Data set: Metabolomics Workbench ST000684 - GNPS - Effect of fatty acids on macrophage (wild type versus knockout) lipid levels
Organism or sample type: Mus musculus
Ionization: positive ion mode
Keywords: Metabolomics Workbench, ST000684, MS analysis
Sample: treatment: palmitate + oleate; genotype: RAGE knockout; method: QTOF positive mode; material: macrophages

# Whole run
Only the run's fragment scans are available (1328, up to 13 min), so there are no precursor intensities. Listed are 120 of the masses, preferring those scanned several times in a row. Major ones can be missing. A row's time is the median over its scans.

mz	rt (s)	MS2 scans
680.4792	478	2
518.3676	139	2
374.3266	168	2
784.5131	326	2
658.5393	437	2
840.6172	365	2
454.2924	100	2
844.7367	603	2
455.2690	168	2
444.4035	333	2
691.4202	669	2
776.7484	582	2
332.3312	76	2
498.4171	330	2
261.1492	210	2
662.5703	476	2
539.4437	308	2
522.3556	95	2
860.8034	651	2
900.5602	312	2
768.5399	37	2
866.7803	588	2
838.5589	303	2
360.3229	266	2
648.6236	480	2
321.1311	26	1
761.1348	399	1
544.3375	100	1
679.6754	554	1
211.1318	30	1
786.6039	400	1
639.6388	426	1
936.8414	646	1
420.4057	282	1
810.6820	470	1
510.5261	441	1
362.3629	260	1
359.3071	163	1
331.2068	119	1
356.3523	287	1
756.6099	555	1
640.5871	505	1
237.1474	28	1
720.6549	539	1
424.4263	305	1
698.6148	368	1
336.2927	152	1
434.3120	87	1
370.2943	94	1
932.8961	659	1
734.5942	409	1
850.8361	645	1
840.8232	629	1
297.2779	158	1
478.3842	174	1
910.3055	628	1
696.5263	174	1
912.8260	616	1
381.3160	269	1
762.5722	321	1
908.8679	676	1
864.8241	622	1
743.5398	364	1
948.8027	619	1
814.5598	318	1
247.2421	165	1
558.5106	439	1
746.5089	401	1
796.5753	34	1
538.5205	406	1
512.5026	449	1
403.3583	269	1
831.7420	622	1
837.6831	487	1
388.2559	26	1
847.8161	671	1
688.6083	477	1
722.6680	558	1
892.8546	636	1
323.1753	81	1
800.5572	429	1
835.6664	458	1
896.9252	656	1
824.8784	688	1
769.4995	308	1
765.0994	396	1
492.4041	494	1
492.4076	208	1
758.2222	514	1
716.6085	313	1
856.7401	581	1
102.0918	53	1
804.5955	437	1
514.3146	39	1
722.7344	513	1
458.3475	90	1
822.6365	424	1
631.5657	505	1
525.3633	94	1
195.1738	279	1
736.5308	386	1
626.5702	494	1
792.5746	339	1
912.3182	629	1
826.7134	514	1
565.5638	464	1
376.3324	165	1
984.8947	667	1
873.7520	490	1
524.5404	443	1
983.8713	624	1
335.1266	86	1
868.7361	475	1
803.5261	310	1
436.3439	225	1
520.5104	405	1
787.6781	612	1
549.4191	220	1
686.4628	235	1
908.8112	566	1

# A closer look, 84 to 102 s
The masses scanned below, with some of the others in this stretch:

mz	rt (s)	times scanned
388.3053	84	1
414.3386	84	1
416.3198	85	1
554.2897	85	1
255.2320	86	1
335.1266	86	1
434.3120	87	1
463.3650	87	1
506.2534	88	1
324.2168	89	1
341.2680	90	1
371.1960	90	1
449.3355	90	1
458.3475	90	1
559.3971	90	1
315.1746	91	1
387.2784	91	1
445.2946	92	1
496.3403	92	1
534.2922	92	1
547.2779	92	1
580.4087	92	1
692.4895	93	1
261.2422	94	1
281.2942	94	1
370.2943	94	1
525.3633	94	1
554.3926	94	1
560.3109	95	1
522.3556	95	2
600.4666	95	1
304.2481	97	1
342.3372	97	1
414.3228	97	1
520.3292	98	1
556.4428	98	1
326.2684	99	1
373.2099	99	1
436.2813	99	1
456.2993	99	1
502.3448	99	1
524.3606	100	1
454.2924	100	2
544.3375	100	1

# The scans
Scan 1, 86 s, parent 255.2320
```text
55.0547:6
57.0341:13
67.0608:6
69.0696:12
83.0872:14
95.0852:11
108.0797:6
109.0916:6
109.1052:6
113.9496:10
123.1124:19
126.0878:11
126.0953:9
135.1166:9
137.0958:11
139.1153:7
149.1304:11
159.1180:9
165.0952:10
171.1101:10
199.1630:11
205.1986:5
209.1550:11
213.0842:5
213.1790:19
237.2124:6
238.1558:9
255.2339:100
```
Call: Best ion formula, uncertain: C16H31O2+.

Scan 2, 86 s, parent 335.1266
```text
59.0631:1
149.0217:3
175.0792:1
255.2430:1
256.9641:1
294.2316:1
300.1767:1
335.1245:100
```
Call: Ion formula C19H20NaO4+; adduct and structure open. This ion alone may not settle the call.

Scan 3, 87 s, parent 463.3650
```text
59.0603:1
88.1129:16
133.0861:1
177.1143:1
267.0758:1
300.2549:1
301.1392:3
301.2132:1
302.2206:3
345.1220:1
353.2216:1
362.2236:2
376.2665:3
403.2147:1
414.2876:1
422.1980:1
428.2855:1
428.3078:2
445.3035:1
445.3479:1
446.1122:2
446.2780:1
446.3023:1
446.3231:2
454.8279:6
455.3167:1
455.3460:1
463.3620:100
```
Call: Small ions: 88.1129 C5H14N+, 59.0603 C2H7N2+. No confident formula. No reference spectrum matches.

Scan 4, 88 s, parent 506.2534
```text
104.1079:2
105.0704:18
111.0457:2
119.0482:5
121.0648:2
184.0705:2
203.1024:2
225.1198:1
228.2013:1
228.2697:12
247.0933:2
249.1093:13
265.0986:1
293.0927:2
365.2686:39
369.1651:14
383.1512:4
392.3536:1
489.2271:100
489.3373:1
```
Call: Best ion formula, uncertain: C30H36NO6+.
Fragment ions:
- 489.2271: C30H33O6+ loss of NH3
- 119.0482: C8H7O+
- 105.0704: C8H9+

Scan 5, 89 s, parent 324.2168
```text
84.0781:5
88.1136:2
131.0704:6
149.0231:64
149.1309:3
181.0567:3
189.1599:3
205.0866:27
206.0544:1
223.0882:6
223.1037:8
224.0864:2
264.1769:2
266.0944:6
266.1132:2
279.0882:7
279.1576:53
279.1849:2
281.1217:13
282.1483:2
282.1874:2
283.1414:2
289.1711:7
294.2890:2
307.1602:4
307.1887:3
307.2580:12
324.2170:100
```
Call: Ion formula C18H30NO4+; adduct and structure open. A better scan would help confirm this.
Fragment ions:
- 324.2170: precursor
- 307.1887: C18H27O4+ loss of NH3
- 279.1576: C16H23O4+ loss of C2H7N
- 149.0231: C8H5O3+
- 131.0704: C6H11O3+

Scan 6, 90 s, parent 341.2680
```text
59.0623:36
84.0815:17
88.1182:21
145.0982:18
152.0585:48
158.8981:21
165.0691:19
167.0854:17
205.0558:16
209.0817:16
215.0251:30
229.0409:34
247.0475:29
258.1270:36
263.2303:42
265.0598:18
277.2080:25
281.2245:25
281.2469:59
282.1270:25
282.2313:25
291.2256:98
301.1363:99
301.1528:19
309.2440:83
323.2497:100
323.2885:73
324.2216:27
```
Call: Precursor loses C2H4O2 to 281.2469. Small ions: 84.0815 C5H10N+. Possible markers: 84.0815 (lysine or pipecolate immonium). No confident formula. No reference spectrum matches.

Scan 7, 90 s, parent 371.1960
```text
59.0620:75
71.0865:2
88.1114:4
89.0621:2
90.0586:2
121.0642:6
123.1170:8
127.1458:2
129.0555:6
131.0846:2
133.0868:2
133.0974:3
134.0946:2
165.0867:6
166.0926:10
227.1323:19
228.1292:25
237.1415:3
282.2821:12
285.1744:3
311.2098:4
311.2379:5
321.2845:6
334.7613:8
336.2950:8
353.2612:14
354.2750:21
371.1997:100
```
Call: Small ions: 129.0555 C6H9O3+, 123.1170 C9H15+, 88.1114 C5H14N+. No confident formula. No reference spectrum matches.

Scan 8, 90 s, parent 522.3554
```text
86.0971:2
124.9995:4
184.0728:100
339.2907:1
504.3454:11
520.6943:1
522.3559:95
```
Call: Ion formula C26H53NO7P+; adduct and structure open. Likely class: Glycerophospholipids.
Fragment ions:
- 522.3559: precursor
- 504.3454: C26H51NO6P+ loss of H2O
- 184.0728: C5H15NO4P+
- 124.9995: C2H6O4P+

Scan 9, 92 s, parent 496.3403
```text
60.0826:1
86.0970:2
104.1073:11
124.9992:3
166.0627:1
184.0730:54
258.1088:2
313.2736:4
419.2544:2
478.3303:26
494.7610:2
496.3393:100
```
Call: [M+H]+ of LPC 16:0, C24H50NO7P (rule-based lipid annotation).
Fragment ions:
- 496.3393: precursor
- 478.3303: C24H49NO6P+ loss of H2O
- 313.2736: C19H37O3+
- 184.0730: C5H15NO4P+
- 124.9992: C2H6O4P+
- 104.1073: C5H14NO+

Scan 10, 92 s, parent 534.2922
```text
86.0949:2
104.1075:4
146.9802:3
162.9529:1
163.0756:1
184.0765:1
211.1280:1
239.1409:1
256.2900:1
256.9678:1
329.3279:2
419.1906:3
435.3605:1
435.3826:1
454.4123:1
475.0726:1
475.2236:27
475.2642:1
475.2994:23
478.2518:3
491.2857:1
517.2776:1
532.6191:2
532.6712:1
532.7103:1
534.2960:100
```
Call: Elutes with scan 9, and together they fit one molecule, C24H50NO7P, as [M+H]+ there and [M+K]+ here. A weak lead: LPC 16:0, C24H50NO7P, [M+K]+. This ion alone may not settle the call.
Fragment ions:
- 534.2960: precursor
- 475.2236: C21H41KO7P+ loss of C3H9N
- 104.1075: C5H14NO+

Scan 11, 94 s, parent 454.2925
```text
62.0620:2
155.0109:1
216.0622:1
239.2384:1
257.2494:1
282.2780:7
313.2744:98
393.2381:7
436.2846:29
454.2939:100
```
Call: LPE 16:0, C21H44NO7P, [M+H]+; lysophosphatidylethanolamine by its class-specific fragments. The spectrum gives chain length, not branching or attachment site.
Fragment ions:
- 454.2939: precursor
- 436.2846: C21H43NO6P+ loss of H2O
- 393.2381: C19H38O6P+ loss of C2H7NO
- 313.2744: C19H37O3+
- 282.2780: C18H36NO+

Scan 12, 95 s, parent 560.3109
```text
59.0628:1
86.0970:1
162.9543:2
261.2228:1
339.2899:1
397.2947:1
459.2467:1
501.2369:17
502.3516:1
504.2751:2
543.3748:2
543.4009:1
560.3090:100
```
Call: A weak lead: LPC 18:1, C26H52NO7P, [M+K]+. A better scan would help confirm this.
Fragment ions:
- 560.3090: precursor
- 501.2369: C23H43KO7P+ loss of C3H9N
- 339.2899: C21H39O3+
- 261.2228: C18H29O+

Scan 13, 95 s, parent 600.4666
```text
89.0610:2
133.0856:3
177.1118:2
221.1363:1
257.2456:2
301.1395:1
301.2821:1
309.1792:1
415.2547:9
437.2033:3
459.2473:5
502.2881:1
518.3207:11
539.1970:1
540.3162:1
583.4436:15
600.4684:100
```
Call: Tentatively Polidocanol, CCCCCCCCCCCCOCCOCCOCCOCCOCCOCCOCCOCCOCCO or a related isomer (C30H62O10, [M+NH4]+). Likely class: Organooxygen compounds.
Fragment ions:
- 600.4684: precursor
- 583.4436: C30H63O10+ loss of NH3
- 415.2547: C18H39O10+
- 257.2456: C16H33O2+
- 177.1118: C8H17O4+
- 133.0856: C6H13O3+

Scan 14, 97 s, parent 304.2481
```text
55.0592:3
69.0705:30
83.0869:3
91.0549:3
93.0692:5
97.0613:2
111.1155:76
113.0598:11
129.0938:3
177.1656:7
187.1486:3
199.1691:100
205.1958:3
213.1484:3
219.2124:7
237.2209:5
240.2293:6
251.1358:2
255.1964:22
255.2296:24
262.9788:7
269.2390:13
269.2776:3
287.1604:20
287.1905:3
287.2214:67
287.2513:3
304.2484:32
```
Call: Best ion formula, uncertain: C16H34NO4+. A better scan would help confirm this.
Fragment ions:
- 304.2484: precursor
- 287.2214: C16H31O4+ loss of NH3
- 255.1964: C15H27O3+
- 199.1691: C12H23O2+
- 113.0598: C6H9O2+
- 93.0692: C7H9+
- 69.0705: C5H9+
Ranked candidates for C16H30O4 [M+NH4]+:
- 2,2,4-Trimethyl-1,3-pentadienol diisobutyrate, CC(C)C(=O)OCC(C)(C)C(OC(=O)C(C)C)C(C)C (0.20)
- Dimethyl tetradecanedioate, COC(=O)CCCCCCCCCCCCC(=O)OC (0.03)
- 2,4,4-trimethylpentane-1,3-diyl bis(2-methylpropanoate), CC(C)C(=O)OCC(C)C(OC(=O)C(C)C)C(C)(C)C (0.03)
- other (0.74)

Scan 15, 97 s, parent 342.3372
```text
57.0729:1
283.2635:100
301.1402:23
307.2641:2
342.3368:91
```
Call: Tentatively hexadecanoylcholine, CCCCCCCCCCCCCCCC(=O)OCC[N+](C)(C)C or a related isomer (C21H44NO2, [M]+). Likely class: Organonitrogen compounds.
Fragment ions:
- 342.3368: precursor
- 283.2635: C18H35O2+ loss of C3H9N

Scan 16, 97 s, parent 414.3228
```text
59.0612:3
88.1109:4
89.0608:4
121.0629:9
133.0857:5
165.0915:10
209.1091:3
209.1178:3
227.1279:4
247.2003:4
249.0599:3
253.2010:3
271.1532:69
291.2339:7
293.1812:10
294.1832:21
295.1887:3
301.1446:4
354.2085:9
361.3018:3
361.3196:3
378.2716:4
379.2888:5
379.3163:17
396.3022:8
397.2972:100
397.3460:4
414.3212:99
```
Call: Likely formula C23H40O5 ([M+NH4]+, ion C23H44NO5+).
Fragment ions:
- 414.3212: precursor
- 397.2972: C23H41O5+ loss of NH3
- 271.1532: C14H23O5+
- 227.1279: C12H19O4+
- 165.0915: C10H13O2+
Ranked candidates for C23H40O5 [M+NH4]+:
- CCCCCCC(C)(C)c1ccc(OCCOCCOCCOCCO)cc1 (0.08)
- nonoxynol 4, CCCCCCCCCc1ccc(OCCOCCOCCOCCO)cc1 (0.06)
- other (0.86)

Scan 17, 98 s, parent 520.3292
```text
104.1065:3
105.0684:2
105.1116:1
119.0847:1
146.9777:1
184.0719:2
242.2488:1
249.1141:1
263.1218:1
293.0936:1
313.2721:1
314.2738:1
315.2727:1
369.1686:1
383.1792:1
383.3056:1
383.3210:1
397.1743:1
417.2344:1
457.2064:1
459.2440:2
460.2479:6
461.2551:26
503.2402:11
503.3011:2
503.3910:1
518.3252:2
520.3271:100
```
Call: Best ion formula, uncertain: C24H50NNaO7P+. What was isolated is the M+2 isotope of that ion.

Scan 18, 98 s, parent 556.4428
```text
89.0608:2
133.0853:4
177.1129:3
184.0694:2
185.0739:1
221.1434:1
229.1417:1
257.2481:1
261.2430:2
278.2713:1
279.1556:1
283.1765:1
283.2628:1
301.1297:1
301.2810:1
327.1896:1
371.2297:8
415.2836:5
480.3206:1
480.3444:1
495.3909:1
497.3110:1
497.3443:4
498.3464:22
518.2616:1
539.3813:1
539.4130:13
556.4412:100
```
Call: Ion formula C28H62NO9+; adduct and structure open.

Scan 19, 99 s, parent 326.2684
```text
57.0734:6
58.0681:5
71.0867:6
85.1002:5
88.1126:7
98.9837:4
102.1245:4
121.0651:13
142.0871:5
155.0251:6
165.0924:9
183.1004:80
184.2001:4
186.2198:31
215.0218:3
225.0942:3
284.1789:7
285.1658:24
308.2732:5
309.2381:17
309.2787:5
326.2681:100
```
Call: Small ions: 142.0871 C7H12NO2+, 88.1126 C5H14N+, 85.1002 C6H13+. No confident formula. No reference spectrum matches.

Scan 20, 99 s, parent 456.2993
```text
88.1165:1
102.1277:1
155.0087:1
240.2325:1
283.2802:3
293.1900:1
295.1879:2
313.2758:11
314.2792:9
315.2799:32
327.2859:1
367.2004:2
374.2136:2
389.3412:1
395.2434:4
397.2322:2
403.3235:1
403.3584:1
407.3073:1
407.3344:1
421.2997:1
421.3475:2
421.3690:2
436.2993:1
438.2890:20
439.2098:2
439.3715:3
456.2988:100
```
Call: A weak lead: PE O-16:0, C21H44NO7P, [M+H]+. What was isolated is the M+2 isotope of that ion.

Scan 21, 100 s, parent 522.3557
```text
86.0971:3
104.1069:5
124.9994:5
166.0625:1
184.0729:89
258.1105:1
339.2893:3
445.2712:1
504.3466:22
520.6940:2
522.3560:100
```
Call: Elutes with scan 12, and the two masses fit one molecule, C26H52NO7P, as [M+K]+ there and [M+H]+ here. lysophosphatidylcholine; LPC 18:1; C26H52NO7P; [M+H]+. Double-bond position and branching are not determined.
Fragment ions:
- 522.3560: precursor
- 504.3466: C26H51NO6P+ loss of H2O
- 184.0729: C5H15NO4P+
- 124.9994: C2H6O4P+
- 104.1069: C5H14NO+

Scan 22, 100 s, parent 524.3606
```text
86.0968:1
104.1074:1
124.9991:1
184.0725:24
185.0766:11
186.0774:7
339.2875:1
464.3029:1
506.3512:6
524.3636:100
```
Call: Ion formula C26H53NO7P+; adduct and structure open. Likely class: Glycerophospholipids. What was isolated is the M+2 isotope of that ion.

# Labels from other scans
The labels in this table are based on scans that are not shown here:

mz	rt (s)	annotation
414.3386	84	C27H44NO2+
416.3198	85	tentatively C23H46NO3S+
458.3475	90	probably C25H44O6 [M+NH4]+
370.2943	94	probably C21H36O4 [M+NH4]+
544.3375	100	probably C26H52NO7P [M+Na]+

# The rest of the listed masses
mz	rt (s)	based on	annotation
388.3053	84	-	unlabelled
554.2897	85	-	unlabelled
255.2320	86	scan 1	tentatively C16H31O2+
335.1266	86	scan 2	probably C19H20NaO4+
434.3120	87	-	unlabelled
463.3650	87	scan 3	unlabelled
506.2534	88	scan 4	tentatively C30H36NO6+
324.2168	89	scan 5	probably C18H30NO4+
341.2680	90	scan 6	unlabelled
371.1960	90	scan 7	unlabelled
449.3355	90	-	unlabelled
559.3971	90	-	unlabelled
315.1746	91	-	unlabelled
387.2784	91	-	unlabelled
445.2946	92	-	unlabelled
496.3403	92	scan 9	LPC 16:0, C24H50NO7P [M+H]+
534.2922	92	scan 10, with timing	probably [M+K]+ of the molecule that gives 496.3403 (LPC 16:0)
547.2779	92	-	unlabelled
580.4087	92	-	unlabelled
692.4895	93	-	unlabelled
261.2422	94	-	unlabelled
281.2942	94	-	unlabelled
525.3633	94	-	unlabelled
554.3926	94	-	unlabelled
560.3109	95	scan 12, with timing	probably [M+K]+ of the molecule that gives 522.3556 (LPC 18:1)
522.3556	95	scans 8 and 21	LPC 18:1, C26H52NO7P [M+H]+
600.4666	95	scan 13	tentatively Polidocanol or an isomer, C30H62O10 [M+NH4]+, usually a lab contaminant
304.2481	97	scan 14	tentatively C16H34NO4+
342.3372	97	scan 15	tentatively hexadecanoylcholine or an isomer, C21H44NO2 [M]+
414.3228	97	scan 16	probably C23H40O5 [M+NH4]+
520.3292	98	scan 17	perhaps an isotope peak of C24H50NNaO7P+
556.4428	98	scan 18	probably C28H62NO9+
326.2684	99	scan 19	unlabelled
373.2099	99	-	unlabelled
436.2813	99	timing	probably [M+H-H2O]+ of the molecule that gives 454.2924 (LPE 16:0)
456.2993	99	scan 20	perhaps an isotope peak of C21H45NO7P+
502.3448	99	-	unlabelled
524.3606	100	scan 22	perhaps an isotope peak of C26H53NO7P+
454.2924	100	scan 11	LPE 16:0, C21H44NO7P [M+H]+

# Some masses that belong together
- At 92 s, 2 masses probably come from one molecule, LPC 16:0 (C24H50NO7P): 496.3403 [M+H]+ and 534.2922 [M+K]+.
- At 95 s, 2 masses probably come from one molecule, LPC 18:1 (C26H52NO7P): 522.3556 [M+H]+ and 560.3109 [M+K]+.
- At 100 s, 2 masses probably come from one molecule, LPE 16:0 (C21H44NO7P): 454.2924 [M+H]+ and 436.2813 [M+H-H2O]+.